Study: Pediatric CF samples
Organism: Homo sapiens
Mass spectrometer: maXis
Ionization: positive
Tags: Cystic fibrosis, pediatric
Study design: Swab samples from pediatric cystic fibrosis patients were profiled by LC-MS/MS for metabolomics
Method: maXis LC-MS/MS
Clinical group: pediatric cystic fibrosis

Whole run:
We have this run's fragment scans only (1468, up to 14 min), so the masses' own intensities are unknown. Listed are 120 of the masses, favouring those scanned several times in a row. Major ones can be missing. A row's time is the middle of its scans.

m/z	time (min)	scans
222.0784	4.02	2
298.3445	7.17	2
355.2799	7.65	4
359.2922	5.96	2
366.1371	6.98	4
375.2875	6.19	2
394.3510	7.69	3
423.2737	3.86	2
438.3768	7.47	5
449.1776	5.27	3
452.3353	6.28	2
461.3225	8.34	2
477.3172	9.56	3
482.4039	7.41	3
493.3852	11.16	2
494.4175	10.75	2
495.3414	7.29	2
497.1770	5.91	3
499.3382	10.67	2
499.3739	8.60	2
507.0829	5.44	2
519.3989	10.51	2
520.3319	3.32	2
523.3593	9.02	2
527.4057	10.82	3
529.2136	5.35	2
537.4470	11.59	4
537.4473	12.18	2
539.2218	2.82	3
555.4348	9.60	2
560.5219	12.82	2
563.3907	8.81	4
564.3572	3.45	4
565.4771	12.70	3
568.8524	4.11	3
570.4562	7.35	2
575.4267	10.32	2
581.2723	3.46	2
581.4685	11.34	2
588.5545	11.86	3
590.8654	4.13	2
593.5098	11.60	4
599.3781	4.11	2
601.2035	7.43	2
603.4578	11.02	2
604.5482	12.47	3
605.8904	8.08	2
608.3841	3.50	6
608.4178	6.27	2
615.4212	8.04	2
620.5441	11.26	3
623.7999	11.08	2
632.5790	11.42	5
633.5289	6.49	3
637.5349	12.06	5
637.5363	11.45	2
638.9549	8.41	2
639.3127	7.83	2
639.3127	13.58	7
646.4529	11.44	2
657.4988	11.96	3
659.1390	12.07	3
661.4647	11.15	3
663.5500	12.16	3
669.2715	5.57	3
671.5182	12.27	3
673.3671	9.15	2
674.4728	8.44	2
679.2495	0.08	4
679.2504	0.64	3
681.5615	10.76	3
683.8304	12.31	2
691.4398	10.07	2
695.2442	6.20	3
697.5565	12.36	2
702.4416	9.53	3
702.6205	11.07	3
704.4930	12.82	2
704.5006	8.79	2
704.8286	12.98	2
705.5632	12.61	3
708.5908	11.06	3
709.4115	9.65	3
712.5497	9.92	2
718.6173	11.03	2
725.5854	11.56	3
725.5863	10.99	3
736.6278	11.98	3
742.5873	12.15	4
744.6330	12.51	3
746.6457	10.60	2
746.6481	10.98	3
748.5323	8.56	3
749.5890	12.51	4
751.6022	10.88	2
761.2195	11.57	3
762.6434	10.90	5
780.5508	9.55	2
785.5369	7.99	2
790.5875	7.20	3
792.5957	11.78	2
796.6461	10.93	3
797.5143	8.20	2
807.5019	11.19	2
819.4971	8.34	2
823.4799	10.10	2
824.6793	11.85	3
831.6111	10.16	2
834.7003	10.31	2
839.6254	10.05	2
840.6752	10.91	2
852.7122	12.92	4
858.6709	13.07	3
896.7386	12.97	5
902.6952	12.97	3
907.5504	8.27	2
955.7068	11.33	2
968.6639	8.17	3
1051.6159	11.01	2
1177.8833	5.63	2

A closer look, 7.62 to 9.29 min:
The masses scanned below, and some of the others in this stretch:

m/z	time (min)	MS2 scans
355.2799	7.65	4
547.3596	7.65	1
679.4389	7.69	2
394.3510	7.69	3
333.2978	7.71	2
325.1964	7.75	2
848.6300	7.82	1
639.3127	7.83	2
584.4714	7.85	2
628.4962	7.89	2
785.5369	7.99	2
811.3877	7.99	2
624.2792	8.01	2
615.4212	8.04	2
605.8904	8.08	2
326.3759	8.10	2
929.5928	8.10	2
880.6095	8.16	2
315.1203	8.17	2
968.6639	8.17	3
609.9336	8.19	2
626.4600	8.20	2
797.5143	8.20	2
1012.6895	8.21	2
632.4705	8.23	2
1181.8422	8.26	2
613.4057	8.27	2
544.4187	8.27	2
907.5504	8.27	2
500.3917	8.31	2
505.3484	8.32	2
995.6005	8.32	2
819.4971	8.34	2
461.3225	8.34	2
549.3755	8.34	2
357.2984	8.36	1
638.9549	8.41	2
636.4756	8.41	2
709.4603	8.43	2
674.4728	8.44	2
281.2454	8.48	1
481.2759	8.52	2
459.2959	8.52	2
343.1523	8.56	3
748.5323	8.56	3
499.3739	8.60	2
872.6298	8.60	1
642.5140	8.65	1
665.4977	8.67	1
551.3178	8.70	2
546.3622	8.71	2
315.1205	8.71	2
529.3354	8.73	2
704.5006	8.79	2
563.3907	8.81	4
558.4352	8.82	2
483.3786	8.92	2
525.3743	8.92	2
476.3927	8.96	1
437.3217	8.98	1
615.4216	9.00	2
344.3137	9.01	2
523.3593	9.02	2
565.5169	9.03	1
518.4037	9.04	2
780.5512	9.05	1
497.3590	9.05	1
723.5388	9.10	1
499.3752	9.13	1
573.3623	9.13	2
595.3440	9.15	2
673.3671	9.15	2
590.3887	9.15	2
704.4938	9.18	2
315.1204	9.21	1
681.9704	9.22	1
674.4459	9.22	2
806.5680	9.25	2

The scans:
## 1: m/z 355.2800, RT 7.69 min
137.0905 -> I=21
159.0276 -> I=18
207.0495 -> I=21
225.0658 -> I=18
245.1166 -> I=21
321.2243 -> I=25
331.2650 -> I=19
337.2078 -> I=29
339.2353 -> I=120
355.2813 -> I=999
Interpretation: Best ion formula, uncertain: C19H40NaO4+. Another ion of the same compound would help confirm this.

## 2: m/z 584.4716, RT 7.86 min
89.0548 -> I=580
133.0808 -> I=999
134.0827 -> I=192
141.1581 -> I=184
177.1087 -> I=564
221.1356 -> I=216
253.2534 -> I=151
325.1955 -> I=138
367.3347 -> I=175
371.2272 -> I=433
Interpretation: Best ion formula, uncertain: C30H66NO9+. Much of the strong signal is not assigned to this ion.

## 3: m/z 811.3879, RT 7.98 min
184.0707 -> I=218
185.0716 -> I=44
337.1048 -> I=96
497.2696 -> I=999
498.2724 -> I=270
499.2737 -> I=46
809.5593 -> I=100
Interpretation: C42H60NaO14+; most likely C42H60O14 as [M+Na]+. No structure assigned.
Peaks: 497.2696 C24H42NaO9+

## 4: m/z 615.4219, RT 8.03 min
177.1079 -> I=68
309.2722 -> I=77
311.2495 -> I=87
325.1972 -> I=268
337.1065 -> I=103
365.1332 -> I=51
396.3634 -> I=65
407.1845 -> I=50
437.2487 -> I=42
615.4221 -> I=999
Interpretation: Best ion formula, uncertain: C35H60NaO7+. This scan alone may not settle the call.

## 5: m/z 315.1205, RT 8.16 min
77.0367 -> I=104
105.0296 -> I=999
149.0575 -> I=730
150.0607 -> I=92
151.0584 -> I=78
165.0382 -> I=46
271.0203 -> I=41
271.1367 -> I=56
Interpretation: Best ion formula, uncertain: C18H19O5+. This scan alone may not settle the call. Much of the strong signal is not assigned to this ion.

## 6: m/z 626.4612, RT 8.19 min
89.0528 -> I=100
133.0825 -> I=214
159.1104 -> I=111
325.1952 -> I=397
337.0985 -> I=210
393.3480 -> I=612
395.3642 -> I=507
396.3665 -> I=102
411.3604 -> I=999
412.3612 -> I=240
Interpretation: Best ion formula, uncertain: C35H64NO8+. This scan alone may not settle the call.

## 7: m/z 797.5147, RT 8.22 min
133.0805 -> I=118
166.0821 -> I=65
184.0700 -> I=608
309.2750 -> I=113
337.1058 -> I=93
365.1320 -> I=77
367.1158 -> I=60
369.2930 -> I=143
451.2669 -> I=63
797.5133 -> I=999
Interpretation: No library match. Formula: undetermined.

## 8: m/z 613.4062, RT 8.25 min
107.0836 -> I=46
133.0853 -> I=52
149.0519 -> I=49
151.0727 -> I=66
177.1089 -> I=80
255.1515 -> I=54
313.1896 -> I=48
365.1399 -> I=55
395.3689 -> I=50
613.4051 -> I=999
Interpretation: Best ion formula, uncertain: C35H58NaO7+. This scan alone may not settle the call.

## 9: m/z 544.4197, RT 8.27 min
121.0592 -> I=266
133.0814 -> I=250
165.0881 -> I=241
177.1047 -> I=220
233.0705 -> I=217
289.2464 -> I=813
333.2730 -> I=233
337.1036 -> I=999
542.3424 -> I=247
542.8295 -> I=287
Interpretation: Best ion formula, uncertain: C30H58NO7+. This scan alone may not settle the call. Much of the strong signal is not assigned to this ion.

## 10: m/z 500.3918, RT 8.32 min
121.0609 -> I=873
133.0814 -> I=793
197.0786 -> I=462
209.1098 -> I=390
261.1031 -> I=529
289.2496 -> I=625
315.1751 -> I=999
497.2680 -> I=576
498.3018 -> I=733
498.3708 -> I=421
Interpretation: Best ion formula, uncertain: C28H54NO6+. This scan alone may not settle the call. Much of the strong signal is not assigned to this ion.

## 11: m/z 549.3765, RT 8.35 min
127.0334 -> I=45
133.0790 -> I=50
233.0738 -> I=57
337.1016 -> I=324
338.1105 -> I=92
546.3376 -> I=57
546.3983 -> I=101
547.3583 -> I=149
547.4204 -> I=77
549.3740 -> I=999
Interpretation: Best ion formula, uncertain: C32H53O7+.

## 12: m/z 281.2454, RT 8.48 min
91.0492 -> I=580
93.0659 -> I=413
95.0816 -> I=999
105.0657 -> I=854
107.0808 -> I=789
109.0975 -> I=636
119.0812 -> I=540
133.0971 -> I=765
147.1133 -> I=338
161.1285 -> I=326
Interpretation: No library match. Formula: undetermined.

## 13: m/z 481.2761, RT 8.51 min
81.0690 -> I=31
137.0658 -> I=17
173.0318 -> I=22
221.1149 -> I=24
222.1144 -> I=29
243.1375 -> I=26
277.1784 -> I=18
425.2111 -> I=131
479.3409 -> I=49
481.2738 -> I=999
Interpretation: Composition C24H42NaO8+; not identified further. Another ion of the same compound would help confirm this.

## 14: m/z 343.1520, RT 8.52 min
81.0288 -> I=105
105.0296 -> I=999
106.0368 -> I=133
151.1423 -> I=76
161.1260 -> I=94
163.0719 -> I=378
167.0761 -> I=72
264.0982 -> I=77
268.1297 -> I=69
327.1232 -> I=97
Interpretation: Best ion formula, uncertain: C20H23O5+. Much of the strong signal is not assigned to this ion.

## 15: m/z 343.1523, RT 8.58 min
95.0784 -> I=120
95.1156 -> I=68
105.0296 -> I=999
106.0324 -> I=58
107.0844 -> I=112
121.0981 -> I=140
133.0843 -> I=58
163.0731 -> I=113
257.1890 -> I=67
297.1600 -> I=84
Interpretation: Composition C20H23O5+; not identified further. This scan alone may not settle the call. Much of the strong signal is not assigned to this ion.

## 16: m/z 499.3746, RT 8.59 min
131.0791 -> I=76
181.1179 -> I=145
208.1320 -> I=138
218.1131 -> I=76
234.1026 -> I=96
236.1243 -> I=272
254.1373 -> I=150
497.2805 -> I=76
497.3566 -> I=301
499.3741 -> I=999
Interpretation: Best ion formula, uncertain: C30H52NaO4+. This scan alone may not settle the call.

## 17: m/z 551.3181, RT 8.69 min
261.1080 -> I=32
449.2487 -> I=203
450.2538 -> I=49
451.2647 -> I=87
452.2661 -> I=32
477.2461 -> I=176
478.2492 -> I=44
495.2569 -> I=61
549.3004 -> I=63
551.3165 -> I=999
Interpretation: C28H48NaO9+; most likely C28H48O9 as [M+Na]+. No structure assigned. Another ion of the same compound would help confirm this.
Peaks: 551.3165 C28H48NaO9+ (precursor); 495.2569 C24H40NaO9+ loss of C4H8; 477.2461 C24H38NaO8+ loss of C4H10O; 451.2647 C23H40NaO7+ loss of C5H8O2; 449.2487 C23H38NaO7+ loss of C5H10O2; 261.1080 C13H18NaO4+

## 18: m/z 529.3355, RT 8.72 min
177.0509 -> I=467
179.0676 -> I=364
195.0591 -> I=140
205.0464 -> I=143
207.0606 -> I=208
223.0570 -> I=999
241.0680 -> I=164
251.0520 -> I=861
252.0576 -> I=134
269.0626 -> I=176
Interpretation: Elutes with scan 17, and the two masses fit one molecule, C28H48O9, as [M+Na]+ there and [M+H]+ here. The ion is then C28H49O9+.

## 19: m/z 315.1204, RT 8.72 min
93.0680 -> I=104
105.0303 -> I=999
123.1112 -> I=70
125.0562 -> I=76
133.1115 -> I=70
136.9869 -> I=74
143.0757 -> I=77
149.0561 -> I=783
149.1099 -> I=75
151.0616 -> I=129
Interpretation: Composition C18H19O5+; not identified further. This scan alone may not settle the call. Much of the strong signal is not assigned to this ion.

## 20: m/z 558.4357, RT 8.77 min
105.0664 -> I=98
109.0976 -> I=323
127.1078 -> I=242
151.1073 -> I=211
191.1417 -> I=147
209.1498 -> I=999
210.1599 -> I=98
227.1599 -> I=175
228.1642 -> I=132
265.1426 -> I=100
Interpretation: Best ion formula, uncertain: C31H60NO7+. This scan alone may not settle the call. Much of the strong signal is not assigned to this ion.

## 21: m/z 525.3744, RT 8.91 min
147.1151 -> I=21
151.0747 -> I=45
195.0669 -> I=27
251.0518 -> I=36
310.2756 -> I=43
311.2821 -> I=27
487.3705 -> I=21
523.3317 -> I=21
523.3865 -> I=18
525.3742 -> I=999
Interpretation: Best ion formula, uncertain: C28H54NaO7+. Another ion of the same compound would help confirm this.

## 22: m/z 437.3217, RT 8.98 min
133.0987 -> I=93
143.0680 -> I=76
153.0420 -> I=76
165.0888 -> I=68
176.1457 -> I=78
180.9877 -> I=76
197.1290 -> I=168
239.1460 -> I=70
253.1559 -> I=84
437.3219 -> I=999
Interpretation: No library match. Formula: undetermined.

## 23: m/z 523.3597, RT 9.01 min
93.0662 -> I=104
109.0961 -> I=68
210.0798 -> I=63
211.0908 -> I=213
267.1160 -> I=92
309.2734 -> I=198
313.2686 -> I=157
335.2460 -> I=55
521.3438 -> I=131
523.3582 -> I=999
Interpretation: Best ion formula, uncertain: C28H52NaO7+. This scan alone may not settle the call.

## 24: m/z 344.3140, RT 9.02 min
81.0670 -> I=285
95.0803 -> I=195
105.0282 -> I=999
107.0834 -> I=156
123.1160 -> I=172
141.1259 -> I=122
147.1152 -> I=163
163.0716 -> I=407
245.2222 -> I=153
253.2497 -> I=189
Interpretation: Best ion formula, uncertain: C20H42NO3+. Much of the strong signal is not assigned to this ion.

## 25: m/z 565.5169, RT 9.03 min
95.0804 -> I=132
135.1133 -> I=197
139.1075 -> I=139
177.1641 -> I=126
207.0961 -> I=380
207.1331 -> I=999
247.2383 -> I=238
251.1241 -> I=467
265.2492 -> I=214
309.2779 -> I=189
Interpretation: Best ion formula, uncertain: C36H69O4+. This scan alone may not settle the call. Much of the strong signal is not assigned to this ion.

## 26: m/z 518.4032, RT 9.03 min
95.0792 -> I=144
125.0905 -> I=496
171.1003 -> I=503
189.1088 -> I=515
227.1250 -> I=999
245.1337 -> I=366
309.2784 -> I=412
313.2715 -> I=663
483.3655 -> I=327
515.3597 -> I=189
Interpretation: Best ion formula, uncertain: C28H56NO7+. Much of the strong signal is not assigned to this ion.

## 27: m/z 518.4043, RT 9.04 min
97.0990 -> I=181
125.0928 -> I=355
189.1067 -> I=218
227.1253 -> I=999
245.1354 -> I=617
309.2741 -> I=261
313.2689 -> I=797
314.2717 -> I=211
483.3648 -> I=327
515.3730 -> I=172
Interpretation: Best ion formula, uncertain: C28H56NO7+. This scan alone may not settle the call. Much of the strong signal is not assigned to this ion.

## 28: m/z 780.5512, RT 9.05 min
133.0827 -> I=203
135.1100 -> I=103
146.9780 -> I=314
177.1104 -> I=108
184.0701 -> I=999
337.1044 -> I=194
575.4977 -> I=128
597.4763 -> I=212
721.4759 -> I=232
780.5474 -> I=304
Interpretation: Composition C44H79NO8P+; not identified further.

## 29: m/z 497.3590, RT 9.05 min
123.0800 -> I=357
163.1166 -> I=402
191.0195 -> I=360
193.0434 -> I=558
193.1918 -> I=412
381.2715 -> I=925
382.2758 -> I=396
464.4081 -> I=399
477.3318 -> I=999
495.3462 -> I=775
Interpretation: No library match. Formula: undetermined. Fragments with one fitting formula: 123.0800 C8H11O+.

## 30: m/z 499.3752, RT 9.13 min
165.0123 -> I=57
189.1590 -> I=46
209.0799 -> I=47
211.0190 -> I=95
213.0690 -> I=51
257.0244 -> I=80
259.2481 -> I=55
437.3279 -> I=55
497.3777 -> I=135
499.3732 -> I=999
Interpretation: Best ion formula, uncertain: C30H52NaO4+. This scan alone may not settle the call.

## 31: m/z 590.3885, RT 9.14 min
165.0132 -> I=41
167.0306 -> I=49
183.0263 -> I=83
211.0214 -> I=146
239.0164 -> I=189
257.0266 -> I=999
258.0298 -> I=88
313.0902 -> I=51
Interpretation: Best ion formula, uncertain: C30H56NO10+.

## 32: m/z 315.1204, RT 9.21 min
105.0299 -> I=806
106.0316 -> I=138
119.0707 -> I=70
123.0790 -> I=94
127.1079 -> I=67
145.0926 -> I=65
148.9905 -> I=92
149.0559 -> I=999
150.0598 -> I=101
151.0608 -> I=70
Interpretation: Composition C18H19O5+; not identified further. This scan alone may not settle the call. Much of the strong signal is not assigned to this ion.

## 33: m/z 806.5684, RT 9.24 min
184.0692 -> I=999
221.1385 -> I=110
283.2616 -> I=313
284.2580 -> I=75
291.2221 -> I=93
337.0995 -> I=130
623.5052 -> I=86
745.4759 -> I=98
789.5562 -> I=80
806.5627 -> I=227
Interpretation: Composition C46H81NO8P+; not identified further.

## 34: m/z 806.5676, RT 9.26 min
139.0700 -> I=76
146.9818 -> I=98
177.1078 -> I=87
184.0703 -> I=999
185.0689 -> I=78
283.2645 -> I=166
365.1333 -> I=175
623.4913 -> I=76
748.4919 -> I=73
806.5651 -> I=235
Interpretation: Composition C46H81NO8P+; not identified further.

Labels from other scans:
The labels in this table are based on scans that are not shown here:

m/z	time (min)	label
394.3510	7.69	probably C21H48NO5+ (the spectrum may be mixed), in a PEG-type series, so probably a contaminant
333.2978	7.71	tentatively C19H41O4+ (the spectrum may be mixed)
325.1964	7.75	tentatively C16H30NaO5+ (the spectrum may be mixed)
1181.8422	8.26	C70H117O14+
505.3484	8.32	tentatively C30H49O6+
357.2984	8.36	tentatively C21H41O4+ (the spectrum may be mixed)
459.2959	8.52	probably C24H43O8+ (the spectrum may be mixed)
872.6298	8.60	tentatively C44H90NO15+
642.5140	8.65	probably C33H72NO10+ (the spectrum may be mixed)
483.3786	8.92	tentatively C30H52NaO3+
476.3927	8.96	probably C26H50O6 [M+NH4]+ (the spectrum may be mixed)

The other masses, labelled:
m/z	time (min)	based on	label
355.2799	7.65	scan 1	tentatively C19H40NaO4+
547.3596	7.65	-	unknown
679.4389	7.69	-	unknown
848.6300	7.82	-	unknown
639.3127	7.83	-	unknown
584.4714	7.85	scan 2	tentatively C30H66NO9+ (the spectrum may be mixed), in a PEG-type series, so probably a contaminant
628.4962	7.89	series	probably an ethoxylated polymer, in a series with steps of C2H4O
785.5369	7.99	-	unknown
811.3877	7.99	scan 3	probably C42H60O14 [M+Na]+
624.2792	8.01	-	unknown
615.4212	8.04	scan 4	tentatively C35H60NaO7+
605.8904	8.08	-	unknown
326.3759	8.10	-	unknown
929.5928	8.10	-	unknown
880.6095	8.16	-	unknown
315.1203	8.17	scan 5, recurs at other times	tentatively C18H19O5+ (the spectrum may be mixed) (perhaps background, or a peak's tail)
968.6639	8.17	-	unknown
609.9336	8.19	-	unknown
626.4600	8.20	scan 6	tentatively C35H64NO8+
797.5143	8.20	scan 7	unknown
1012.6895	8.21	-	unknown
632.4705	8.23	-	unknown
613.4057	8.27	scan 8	tentatively C35H58NaO7+
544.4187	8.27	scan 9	tentatively C30H58NO7+ (the spectrum may be mixed)
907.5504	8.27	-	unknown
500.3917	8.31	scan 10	tentatively C28H54NO6+ (the spectrum may be mixed)
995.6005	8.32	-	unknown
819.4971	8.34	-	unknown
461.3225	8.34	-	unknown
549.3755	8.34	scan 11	tentatively C32H53O7+
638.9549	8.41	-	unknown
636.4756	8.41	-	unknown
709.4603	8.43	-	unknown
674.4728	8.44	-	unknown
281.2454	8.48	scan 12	unknown
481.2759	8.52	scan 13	probably C24H42NaO8+
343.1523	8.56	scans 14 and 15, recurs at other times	tentatively C20H23O5+ (the spectrum may be mixed) (perhaps background, or a peak's tail)
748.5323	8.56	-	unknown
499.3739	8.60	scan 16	tentatively C30H52NaO4+
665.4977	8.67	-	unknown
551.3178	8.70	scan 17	probably C28H48O9 [M+Na]+
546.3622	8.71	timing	probably [M+NH4]+ of the molecule that gives 551.3178 (C28H48O9)
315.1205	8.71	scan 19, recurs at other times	probably C18H19O5+ (the spectrum may be mixed) (perhaps background, or a peak's tail)
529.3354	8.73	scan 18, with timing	probably [M+H]+ of the molecule that gives 551.3178 (C28H48O9)
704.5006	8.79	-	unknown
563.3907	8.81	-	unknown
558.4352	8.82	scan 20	tentatively C31H60NO7+ (the spectrum may be mixed)
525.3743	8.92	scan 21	tentatively C28H54NaO7+
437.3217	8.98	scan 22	unknown
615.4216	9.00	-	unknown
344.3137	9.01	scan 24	tentatively C20H42NO3+ (the spectrum may be mixed)
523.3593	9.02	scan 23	tentatively C28H52NaO7+
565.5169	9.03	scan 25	tentatively C36H69O4+ (the spectrum may be mixed)
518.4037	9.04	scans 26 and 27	tentatively C28H56NO7+ (the spectrum may be mixed)
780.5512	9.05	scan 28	probably C44H79NO8P+
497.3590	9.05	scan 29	unknown
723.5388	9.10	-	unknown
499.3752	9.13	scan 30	tentatively C30H52NaO4+
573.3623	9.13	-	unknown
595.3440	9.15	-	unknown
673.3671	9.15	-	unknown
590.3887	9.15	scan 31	tentatively C30H56NO10+
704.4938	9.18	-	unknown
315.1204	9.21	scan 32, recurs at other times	probably C18H19O5+ (the spectrum may be mixed) (perhaps background, or a peak's tail)
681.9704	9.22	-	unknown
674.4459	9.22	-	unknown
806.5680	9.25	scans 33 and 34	probably C46H81NO8P+

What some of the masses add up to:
- At 8.70 min, 3 masses probably come from one molecule, C28H48O9: 551.3178 [M+Na]+, 529.3354 [M+H]+ and 546.3622 [M+NH4]+.